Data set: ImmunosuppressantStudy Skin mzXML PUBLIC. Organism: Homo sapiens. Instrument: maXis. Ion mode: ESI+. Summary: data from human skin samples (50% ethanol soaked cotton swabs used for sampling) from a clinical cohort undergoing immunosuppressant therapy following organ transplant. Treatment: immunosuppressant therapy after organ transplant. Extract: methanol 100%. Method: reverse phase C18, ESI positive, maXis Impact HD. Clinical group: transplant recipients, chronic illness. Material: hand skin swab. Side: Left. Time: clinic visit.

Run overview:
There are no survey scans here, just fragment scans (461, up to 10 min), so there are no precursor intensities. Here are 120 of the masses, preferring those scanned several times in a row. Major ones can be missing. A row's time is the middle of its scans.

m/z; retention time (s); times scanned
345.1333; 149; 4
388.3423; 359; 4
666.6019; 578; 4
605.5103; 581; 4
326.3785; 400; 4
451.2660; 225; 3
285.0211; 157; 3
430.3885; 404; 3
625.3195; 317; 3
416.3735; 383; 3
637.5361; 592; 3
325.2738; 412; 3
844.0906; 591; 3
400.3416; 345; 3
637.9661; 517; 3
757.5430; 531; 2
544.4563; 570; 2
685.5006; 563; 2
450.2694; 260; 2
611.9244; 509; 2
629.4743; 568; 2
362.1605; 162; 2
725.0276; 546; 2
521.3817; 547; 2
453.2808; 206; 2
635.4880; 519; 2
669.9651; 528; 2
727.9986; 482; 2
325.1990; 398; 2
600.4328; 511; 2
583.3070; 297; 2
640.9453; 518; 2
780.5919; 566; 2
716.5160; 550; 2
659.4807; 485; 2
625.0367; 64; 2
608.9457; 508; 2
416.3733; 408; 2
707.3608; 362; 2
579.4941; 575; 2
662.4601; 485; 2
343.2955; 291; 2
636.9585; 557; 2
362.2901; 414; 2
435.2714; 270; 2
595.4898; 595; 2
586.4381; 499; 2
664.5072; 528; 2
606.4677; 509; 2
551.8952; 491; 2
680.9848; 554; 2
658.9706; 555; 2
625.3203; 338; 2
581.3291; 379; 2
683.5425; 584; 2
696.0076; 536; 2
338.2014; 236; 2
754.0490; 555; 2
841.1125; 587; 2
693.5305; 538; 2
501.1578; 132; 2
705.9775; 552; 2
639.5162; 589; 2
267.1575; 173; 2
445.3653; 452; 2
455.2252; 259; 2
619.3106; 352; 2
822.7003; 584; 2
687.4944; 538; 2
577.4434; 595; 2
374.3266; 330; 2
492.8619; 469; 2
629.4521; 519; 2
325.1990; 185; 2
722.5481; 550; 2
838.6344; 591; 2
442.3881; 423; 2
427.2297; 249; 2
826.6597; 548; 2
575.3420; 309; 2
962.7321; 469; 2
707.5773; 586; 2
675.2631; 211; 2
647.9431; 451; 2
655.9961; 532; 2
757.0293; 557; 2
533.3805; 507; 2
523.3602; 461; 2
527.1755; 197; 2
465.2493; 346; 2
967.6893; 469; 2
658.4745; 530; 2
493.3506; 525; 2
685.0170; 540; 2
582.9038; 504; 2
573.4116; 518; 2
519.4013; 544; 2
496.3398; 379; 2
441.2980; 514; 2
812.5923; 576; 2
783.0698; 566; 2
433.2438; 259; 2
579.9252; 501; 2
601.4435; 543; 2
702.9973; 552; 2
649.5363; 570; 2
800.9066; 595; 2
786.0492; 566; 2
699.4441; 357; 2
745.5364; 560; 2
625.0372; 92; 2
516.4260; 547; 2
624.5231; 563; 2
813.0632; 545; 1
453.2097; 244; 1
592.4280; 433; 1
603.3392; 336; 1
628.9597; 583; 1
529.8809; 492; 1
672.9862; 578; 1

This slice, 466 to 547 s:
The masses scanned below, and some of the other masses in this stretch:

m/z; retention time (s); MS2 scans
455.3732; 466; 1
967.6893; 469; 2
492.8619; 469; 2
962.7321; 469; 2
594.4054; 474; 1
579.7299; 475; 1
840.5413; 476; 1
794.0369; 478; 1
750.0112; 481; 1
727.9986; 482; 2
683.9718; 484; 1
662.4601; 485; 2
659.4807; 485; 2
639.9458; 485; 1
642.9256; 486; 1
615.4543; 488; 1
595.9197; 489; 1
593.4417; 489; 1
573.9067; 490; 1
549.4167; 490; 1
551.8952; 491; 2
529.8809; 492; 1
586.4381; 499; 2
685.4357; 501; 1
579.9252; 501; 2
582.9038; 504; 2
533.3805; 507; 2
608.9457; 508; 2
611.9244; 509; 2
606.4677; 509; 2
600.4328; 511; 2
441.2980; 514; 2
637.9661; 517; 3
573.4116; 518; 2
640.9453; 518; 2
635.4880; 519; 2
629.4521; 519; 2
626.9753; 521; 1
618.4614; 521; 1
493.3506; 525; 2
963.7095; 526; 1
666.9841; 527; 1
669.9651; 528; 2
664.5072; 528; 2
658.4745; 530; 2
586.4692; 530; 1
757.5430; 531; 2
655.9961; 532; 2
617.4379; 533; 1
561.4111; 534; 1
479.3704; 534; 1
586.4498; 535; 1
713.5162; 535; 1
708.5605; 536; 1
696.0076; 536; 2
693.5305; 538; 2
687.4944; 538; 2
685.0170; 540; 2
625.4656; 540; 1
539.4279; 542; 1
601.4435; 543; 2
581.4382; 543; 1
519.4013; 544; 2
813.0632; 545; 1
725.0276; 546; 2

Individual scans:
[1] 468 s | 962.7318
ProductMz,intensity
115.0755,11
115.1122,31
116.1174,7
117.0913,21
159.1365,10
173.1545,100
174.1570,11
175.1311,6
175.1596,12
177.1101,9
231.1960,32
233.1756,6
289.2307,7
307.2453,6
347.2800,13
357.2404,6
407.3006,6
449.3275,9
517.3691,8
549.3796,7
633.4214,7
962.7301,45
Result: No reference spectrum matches. No confident formula. By mass alone: 173.1545 C10H21O2+, 115.1122 C7H15O+.

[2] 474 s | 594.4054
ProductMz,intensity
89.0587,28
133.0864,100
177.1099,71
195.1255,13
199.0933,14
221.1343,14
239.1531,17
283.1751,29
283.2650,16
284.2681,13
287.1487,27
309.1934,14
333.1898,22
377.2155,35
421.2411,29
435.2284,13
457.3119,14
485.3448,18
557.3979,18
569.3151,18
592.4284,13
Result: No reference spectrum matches. No confident formula. By mass alone: 133.0864 C6H13O3+, 89.0587 C4H9O2+. Commonly read as 133.0864 (polyethylene glycol unit), 89.0587 (polyethylene glycol unit), though other structures fit.

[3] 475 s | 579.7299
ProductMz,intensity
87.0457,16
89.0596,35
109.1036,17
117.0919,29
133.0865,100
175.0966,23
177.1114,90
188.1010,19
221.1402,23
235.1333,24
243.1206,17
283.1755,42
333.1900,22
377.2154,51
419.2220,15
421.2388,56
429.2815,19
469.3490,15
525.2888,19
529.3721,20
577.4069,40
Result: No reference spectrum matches. No confident formula. By mass alone: 133.0865 C6H13O3+, 117.0919 C6H13O2+, 89.0596 C4H9O2+. Commonly read as 133.0865 (polyethylene glycol unit), 89.0596 (polyethylene glycol unit), though other structures fit.

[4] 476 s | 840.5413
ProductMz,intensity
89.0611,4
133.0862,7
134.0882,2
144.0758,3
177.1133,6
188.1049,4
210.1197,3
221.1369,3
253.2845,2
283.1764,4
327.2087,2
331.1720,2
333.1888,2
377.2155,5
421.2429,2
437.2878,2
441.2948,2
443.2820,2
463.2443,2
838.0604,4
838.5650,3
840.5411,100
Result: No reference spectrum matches. No confident formula. By mass alone: 144.0758 C5H10N3O2+.

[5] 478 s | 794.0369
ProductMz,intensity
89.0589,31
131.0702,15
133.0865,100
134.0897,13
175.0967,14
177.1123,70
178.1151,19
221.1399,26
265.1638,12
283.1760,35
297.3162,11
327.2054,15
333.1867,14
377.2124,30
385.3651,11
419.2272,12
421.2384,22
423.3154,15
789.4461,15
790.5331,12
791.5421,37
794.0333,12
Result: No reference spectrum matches. No confident formula. By mass alone: 133.0865 C6H13O3+, 89.0589 C4H9O2+. Commonly read as 133.0865 (polyethylene glycol unit), 89.0589 (polyethylene glycol unit), though other structures fit.

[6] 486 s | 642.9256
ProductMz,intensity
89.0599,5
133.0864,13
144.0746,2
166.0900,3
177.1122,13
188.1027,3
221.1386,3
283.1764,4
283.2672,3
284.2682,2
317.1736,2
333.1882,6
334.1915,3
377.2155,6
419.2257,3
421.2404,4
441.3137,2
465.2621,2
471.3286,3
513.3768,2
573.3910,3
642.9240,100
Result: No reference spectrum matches. No confident formula. By mass alone: 133.0864 C6H13O3+, 89.0599 C4H9O2+. Commonly read as 133.0864 (polyethylene glycol unit), 89.0599 (polyethylene glycol unit), though other structures fit.

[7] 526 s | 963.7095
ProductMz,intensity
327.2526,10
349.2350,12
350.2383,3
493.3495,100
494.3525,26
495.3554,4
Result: Composition C54H100NaO12+; not identified further.
Fragment ions:
- 349.2350: C19H34NaO4+

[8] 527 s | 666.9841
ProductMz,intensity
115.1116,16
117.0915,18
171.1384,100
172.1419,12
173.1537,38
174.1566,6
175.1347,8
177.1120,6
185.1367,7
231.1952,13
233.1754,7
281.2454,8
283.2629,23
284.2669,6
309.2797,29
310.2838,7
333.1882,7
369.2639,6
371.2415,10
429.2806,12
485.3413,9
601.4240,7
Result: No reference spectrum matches. No confident formula. By mass alone: 171.1384 C10H19O2+, 117.0915 C6H13O2+.

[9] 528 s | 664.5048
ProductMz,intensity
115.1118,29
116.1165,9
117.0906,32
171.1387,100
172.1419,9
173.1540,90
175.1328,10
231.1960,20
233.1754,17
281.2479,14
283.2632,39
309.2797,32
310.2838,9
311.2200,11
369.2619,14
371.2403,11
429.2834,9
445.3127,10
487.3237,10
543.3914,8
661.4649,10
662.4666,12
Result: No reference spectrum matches. No confident formula. By mass alone: 171.1387 C10H19O2+.

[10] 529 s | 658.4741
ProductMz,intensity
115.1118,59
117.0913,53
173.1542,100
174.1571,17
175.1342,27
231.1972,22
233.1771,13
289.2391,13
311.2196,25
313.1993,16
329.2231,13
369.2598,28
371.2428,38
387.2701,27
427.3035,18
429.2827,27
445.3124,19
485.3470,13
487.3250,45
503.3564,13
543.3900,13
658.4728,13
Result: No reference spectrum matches. No confident formula. By mass alone: 173.1542 C10H21O2+.

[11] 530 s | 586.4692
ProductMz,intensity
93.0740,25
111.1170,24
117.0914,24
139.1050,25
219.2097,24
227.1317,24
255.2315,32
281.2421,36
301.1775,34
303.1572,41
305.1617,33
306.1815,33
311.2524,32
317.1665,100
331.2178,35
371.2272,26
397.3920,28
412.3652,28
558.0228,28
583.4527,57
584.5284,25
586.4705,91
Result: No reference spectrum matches. No confident formula. By mass alone: 117.0914 C6H13O2+, 111.1170 C8H15+.

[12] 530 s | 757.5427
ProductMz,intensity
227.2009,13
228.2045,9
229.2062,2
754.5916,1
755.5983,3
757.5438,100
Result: Ion formula probably C40H78NaO11+. Another ion of the same compound would help confirm this.

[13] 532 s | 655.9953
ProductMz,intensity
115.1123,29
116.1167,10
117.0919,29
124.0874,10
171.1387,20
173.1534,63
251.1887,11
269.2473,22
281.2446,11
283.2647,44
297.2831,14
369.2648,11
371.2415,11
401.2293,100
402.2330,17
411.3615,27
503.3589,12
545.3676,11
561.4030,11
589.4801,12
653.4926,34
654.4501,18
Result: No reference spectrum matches. No confident formula. By mass alone: 171.1387 C10H19O2+, 117.0919 C6H13O2+, 115.1123 C7H15O+.

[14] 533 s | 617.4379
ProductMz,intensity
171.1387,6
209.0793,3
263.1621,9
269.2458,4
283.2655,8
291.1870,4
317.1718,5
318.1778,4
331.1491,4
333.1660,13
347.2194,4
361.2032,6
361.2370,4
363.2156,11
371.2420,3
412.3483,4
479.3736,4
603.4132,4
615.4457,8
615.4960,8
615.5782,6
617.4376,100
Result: Ion formula probably C35H62NaO7+. Another ion of the same compound would help confirm this.

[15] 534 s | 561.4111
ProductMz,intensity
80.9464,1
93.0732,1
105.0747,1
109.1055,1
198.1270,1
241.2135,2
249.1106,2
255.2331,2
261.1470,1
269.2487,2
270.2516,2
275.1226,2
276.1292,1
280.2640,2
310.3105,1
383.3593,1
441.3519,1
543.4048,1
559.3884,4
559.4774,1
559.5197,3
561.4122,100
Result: Ion formula probably C32H58NaO6+. Another ion of the same compound would help confirm this.

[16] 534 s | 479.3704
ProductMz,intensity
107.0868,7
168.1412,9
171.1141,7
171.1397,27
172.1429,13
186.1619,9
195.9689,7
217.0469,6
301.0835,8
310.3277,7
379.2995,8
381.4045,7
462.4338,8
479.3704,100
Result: Ion formula probably C27H52NaO5+. Another ion of the same compound would help confirm this.

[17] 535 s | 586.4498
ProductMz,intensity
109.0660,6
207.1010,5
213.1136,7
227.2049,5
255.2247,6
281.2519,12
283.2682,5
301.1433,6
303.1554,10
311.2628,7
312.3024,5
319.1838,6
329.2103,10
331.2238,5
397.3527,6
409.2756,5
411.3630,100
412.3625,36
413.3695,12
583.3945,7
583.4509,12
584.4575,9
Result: Ion formula probably C36H60NO5+. This scan alone may not settle the call.
Fragment ions:
- 411.3630: C29H47O+
- 329.2103: C21H29O3+
- 301.1433: C18H21O4+
- 213.1136: C11H17O4+
- 207.1010: C12H15O3+

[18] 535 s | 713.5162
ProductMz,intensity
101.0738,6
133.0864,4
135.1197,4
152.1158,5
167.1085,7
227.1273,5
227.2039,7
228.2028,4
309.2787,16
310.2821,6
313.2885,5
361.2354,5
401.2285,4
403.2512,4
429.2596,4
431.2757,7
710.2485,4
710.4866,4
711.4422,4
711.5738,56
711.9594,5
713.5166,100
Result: Ion formula probably C38H74NaO10+. Another ion of the same compound would help confirm this.

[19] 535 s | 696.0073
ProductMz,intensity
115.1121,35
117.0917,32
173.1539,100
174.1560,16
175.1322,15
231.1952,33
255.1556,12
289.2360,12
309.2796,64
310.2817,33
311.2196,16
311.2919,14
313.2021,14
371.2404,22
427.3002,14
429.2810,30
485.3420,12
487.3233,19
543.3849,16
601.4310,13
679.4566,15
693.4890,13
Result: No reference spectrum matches. No confident formula. By mass alone: 117.0917 C6H13O2+, 115.1121 C7H15O+.

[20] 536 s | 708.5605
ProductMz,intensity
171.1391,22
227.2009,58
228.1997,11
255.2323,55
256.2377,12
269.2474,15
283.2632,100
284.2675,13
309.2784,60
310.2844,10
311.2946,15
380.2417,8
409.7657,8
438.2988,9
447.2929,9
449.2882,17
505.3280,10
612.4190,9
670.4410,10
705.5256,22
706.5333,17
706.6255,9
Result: Ion formula probably C38H78NO10+.
Fragment ions:
- 380.2417: C21H34NO5+
- 311.2946: C20H39O2+
- 309.2784: C20H37O2+
- 283.2632: C18H35O2+
- 269.2474: C17H33O2+
- 255.2323: C16H31O2+
- 227.2009: C14H27O2+
- 171.1391: C10H19O2+

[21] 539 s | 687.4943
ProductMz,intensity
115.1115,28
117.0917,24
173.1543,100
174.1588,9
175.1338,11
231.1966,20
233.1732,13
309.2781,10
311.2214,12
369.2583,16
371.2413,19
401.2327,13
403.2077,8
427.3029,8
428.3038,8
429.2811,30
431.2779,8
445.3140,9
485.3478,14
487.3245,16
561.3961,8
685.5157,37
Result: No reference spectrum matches. No confident formula. By mass alone: 173.1543 C10H21O2+, 117.0917 C6H13O2+.

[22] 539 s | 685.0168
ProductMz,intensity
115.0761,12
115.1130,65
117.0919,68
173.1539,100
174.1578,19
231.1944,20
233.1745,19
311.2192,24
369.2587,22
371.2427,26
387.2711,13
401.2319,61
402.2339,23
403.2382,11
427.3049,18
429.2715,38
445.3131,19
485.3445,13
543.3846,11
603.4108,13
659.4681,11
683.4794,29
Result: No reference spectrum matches. No confident formula. By mass alone: 117.0919 C6H13O2+, 115.0761 C6H11O2+.

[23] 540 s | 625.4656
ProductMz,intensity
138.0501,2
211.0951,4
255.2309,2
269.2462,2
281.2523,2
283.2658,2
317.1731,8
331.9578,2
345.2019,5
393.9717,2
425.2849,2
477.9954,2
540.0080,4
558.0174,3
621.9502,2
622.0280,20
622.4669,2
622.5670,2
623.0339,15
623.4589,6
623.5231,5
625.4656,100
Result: Ion formula probably C34H66NaO8+. Another ion of the same compound would help confirm this.

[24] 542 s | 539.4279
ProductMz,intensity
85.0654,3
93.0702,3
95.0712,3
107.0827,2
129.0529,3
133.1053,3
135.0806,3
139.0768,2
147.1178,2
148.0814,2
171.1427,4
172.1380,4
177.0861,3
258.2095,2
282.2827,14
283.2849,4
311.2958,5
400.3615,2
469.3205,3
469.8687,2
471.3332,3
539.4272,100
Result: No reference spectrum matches. No confident formula. By mass alone: 147.1178 C11H15+, 93.0702 C7H9+, 85.0654 C5H9O+.

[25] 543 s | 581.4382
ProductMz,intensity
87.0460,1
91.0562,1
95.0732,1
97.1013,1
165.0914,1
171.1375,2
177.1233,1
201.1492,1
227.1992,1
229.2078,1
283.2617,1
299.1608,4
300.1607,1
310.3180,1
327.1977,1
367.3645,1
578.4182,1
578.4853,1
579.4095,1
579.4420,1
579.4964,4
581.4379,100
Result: Ion formula probably C32H62NaO7+. Another ion of the same compound would help confirm this.

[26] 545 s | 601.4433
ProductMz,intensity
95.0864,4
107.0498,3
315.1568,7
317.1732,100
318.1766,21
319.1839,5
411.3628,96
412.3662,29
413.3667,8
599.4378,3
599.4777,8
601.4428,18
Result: Ion formula probably C37H61O6+. This scan alone may not settle the call.
Fragment ions:
- 601.4428: C37H61O6+ precursor
- 411.3628: C29H47O+
- 317.1732: C19H25O4+
- 95.0864: C7H11+

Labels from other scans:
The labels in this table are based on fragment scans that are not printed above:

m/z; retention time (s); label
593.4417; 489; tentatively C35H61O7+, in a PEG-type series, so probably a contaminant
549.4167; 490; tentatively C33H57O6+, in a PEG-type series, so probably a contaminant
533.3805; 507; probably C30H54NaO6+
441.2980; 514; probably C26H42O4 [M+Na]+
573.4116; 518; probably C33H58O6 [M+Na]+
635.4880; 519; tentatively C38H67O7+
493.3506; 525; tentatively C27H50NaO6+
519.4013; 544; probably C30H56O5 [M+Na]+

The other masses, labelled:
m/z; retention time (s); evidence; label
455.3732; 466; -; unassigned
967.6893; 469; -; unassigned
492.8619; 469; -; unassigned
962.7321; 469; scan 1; unassigned
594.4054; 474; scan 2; unassigned
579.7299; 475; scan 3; unassigned
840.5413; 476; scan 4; unassigned
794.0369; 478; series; probably an ethoxylated polymer, in a series with steps of C2H4O
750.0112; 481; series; probably an ethoxylated polymer, in a series with steps of C2H4O
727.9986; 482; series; probably an ethoxylated polymer, in a series with steps of C2H4O
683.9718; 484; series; probably an ethoxylated polymer, in a series with steps of C2H4O
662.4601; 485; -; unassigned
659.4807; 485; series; probably an ethoxylated polymer, in a series with steps of C2H4O
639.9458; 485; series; probably an ethoxylated polymer, in a series with steps of C2H4O
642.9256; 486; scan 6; unassigned
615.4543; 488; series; probably an ethoxylated polymer, in a series with steps of C2H4O
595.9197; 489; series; probably an ethoxylated polymer, in a series with steps of C2H4O
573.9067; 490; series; probably an ethoxylated polymer, in a series with steps of C2H4O
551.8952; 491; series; probably an ethoxylated polymer, in a series with steps of C2H4O
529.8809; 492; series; probably an ethoxylated polymer, in a series with steps of C2H4O
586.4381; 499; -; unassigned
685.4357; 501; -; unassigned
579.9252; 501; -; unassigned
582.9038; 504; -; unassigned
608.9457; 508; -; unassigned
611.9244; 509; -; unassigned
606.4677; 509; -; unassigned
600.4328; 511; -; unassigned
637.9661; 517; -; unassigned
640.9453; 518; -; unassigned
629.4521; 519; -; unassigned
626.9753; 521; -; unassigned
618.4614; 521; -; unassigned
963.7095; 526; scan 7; C54H100NaO12+
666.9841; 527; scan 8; unassigned
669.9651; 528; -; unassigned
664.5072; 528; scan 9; unassigned
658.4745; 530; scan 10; unassigned
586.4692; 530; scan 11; unassigned
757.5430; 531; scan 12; tentatively C40H78NaO11+
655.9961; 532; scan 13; unassigned
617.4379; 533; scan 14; tentatively C35H62NaO7+
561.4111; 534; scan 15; tentatively C32H58NaO6+
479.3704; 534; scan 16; tentatively C27H52NaO5+
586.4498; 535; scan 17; tentatively C36H60NO5+
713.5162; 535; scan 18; tentatively C38H74NaO10+
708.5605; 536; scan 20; tentatively C38H78NO10+
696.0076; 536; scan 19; unassigned
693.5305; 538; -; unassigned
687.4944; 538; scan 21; unassigned
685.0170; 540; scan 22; unassigned
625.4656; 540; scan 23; tentatively C34H66NaO8+
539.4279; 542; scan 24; unassigned
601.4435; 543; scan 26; tentatively C37H61O6+
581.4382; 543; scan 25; tentatively C32H62NaO7+
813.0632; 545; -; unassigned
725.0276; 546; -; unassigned